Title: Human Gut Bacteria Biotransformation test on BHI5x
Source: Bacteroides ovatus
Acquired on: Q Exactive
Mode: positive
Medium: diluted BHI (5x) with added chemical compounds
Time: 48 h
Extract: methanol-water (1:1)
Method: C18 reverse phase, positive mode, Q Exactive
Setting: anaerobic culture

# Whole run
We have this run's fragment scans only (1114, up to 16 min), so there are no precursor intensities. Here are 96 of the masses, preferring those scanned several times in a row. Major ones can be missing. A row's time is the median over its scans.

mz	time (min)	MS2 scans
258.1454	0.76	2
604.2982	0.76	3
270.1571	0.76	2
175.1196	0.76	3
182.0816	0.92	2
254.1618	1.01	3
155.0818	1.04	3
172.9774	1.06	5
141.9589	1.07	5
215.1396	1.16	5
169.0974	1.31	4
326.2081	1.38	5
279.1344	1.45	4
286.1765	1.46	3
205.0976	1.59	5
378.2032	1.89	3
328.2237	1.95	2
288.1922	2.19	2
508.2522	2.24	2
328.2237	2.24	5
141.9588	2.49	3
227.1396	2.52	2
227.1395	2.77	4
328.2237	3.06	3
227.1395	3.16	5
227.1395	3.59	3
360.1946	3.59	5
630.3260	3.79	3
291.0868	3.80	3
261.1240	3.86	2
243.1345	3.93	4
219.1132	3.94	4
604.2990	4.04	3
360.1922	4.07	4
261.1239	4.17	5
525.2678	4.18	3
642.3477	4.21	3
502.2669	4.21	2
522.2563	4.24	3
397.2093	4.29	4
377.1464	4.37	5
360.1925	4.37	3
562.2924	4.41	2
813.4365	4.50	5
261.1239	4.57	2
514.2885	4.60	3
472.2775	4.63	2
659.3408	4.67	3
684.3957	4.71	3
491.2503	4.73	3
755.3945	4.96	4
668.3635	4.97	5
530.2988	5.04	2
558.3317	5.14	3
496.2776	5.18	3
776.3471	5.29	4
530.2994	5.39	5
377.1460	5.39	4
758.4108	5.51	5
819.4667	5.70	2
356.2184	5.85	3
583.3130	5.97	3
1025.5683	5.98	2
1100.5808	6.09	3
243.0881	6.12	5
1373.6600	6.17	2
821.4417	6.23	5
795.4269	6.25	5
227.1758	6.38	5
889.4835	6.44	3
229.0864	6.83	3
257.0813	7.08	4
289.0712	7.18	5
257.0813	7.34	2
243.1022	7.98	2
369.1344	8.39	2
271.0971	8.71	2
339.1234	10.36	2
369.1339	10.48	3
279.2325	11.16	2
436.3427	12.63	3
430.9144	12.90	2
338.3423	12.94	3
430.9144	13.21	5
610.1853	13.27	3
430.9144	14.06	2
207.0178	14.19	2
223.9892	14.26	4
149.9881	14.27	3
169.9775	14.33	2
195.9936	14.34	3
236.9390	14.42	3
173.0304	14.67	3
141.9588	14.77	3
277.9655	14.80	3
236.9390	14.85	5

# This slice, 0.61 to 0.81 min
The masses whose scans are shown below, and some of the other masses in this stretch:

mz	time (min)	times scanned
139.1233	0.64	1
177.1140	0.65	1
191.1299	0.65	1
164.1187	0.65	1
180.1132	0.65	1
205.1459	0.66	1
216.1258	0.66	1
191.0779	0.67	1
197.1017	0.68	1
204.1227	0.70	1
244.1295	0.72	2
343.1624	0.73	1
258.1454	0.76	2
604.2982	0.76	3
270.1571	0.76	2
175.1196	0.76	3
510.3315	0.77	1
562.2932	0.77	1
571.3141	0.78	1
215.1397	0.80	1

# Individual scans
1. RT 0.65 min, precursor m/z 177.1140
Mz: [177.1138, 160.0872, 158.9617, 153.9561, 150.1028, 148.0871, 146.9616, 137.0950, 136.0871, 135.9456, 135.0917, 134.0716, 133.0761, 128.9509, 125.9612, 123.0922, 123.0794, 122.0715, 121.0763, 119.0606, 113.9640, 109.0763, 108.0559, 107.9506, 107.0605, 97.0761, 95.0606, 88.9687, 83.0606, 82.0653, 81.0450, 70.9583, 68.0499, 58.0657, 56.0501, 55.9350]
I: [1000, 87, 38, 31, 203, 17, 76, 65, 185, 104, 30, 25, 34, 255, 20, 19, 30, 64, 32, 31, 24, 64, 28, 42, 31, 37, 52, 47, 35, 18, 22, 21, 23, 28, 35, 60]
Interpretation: Ion formula probably C9H13N4+.
Peaks:
- 177.1138: precursor
- 160.0872: C9H10N3+
- 150.1028: C8H12N3+
- 148.0871: C8H10N3+
- 137.0950: C7H11N3+•
- 136.0871: C7H10N3+
- 135.0917: C8H11N2+
- 134.0716: C7H8N3+
- 133.0761: C8H9N2+
- 123.0922: C7H11N2+
- 123.0794: C6H9N3+•
- 122.0715: C6H8N3+
- 121.0763: C7H9N2+
- 119.0606: C7H7N2+
- 109.0763: C6H9N2+
- 108.0559: C5H6N3+
- 107.0605: C6H7N2+
- 97.0761: C5H9N2+
- 95.0606: C5H7N2+
- 83.0606: C4H7N2+
- 82.0653: C5H8N+
- 81.0450: C4H5N2+
- 68.0499: C4H6N+
- 58.0657: C3H8N+
- 56.0501: C3H6N+

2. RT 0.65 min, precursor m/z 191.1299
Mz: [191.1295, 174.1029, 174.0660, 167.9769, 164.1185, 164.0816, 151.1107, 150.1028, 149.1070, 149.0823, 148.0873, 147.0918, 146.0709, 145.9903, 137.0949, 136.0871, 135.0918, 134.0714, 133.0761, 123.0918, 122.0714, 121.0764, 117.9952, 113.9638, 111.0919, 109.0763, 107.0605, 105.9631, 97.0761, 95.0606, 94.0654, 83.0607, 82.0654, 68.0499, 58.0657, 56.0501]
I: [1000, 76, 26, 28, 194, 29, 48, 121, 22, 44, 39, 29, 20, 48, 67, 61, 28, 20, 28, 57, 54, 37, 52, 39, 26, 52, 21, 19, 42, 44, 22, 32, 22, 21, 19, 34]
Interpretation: Ion formula probably C10H15N4+.
Peaks:
- 191.1295: precursor
- 174.1029: C10H12N3+
- 164.1185: C9H14N3+
- 151.1107: C8H13N3+•
- 150.1028: C8H12N3+
- 149.1070: C9H13N2+
- 149.0823: C7H9N4+
- 148.0873: C8H10N3+
- 147.0918: C9H11N2+
- 146.0709: C8H8N3+
- 137.0949: C7H11N3+•
- 136.0871: C7H10N3+
- 135.0918: C8H11N2+
- 134.0714: C7H8N3+
- 133.0761: C8H9N2+
- 123.0918: C7H11N2+
- 122.0714: C6H8N3+
- 121.0764: C7H9N2+
- 111.0919: C6H11N2+
- 109.0763: C6H9N2+
- 107.0605: C6H7N2+
- 97.0761: C5H9N2+
- 95.0606: C5H7N2+
- 94.0654: C6H8N+
- 83.0607: C4H7N2+
- 82.0654: C5H8N+
- 68.0499: C4H6N+
- 58.0657: C3H8N+
- 56.0501: C3H6N+

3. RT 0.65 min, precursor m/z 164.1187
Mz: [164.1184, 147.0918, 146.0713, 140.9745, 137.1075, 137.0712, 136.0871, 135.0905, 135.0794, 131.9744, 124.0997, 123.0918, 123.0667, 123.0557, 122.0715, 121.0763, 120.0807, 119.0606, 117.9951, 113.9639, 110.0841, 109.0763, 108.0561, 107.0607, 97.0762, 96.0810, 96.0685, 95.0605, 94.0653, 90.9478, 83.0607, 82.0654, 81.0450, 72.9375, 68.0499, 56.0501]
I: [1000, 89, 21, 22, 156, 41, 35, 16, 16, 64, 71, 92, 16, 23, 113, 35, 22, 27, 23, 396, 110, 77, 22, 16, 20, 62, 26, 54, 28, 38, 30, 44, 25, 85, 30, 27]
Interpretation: Ion formula C9H14N3+; adduct and structure open.
Structure candidates for C9H13N3 [M+H]+, most likely first:
- 3-[2-cyanoethyl(prop-2-enyl)amino]propanenitrile, C=CCN(CCC#N)CCC#N (0.28)
- 3-[2-cyanoethyl(cyclopropyl)amino]propanenitrile, N#CCCN(CCC#N)C1CC1 (0.14)
- not listed (0.58)
Peaks:
- 164.1184: precursor
- 147.0918: C9H11N2+
- 137.1075: C8H13N2+
- 136.0871: C7H10N3+
- 123.0918: C7H11N2+
- 122.0715: C6H8N3+
- 121.0763: C7H9N2+
- 120.0807: C8H10N+
- 119.0606: C7H7N2+
- 109.0763: C6H9N2+
- 108.0561: C5H6N3+
- 107.0607: C6H7N2+
- 97.0762: C5H9N2+
- 96.0810: C6H10N+
- 95.0605: C5H7N2+
- 94.0653: C6H8N+
- 83.0607: C4H7N2+
- 82.0654: C5H8N+
- 81.0450: C4H5N2+
- 68.0499: C4H6N+
- 56.0501: C3H6N+

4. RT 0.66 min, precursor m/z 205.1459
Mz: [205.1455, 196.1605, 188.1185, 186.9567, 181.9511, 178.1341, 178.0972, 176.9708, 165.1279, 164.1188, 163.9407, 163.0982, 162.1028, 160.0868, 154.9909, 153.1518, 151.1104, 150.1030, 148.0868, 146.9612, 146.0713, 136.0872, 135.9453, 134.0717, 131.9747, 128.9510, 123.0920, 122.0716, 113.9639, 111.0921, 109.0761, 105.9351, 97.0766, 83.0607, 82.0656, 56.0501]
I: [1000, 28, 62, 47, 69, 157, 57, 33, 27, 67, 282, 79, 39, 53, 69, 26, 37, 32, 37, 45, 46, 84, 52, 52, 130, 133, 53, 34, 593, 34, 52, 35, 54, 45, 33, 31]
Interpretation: Ion formula probably C11H17N4+. This ion alone may not settle the call.

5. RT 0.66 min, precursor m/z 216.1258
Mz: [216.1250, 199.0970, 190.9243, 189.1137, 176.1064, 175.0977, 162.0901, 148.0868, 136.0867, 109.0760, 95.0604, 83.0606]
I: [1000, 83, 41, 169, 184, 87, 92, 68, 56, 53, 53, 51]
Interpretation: Precursor loses HCN to 189.1137.

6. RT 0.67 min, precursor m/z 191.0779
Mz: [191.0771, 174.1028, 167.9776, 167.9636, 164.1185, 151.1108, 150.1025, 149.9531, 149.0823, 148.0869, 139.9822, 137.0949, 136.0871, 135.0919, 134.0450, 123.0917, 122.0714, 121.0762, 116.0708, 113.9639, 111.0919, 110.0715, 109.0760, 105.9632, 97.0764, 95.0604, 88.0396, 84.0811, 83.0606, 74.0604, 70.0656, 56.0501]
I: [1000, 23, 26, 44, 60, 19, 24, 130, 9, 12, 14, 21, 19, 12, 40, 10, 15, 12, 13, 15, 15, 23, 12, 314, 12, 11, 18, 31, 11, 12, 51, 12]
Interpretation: No annotation.

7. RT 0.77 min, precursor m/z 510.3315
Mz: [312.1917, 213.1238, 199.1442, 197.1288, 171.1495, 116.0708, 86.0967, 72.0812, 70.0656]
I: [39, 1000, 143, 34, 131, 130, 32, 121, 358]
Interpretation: Likely CC(C)C(N)C(=O)NC(C(=O)NC(C(=O)N1CCCC1C(=O)N1CCCC1C(=O)O)C(C)C)C(C)C or a close isomer (C25H43N5O6, [M+H]+). Likely class: Polypeptides.
Peaks:
- 213.1238: C10H17N2O3+
- 199.1442: C10H19N2O2+
- 171.1495: C9H19N2O+
- 116.0708: C5H10NO2+
- 72.0812: C4H10N+
- 70.0656: C4H8N+

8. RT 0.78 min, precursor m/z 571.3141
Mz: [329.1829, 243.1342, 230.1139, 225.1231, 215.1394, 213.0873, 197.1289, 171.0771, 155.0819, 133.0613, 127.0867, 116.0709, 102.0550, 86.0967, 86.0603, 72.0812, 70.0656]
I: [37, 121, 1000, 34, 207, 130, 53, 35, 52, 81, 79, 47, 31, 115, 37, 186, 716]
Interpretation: Tentative formulas, best first: C30H43N4O7+, score 0.21.

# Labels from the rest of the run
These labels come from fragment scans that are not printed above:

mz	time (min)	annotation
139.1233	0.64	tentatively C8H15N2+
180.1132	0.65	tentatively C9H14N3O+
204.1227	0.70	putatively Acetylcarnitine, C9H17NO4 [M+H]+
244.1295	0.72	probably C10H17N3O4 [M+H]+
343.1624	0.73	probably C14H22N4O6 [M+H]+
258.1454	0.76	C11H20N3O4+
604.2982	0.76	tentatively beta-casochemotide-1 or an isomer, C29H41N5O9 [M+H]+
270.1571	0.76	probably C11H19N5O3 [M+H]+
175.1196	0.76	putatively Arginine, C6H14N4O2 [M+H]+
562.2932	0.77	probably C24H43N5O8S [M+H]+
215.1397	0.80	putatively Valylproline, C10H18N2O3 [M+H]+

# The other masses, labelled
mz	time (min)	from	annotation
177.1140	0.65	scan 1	tentatively C9H13N4+
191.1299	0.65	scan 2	tentatively C10H15N4+
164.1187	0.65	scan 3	C9H14N3+
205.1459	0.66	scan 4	tentatively C11H17N4+
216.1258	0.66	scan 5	unknown
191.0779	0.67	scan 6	unknown
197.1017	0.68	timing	probably [M+Na]+ of the molecule that gives 175.1196 (putatively Arginine)
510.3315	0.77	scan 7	likely CC(C)C(N)C(=O)NC(C(=O)NC(C(=O)N1CCCC1C(=O)N1CCCC1C(=O)O)C(C)C)C(C)C or an isomer, C25H43N5O6 [M+H]+
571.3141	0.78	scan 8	unknown

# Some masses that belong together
- At 0.76 min, 2 masses probably come from one molecule, putatively Arginine (C6H14N4O2): 175.1196 [M+H]+ and 197.1017 [M+Na]+.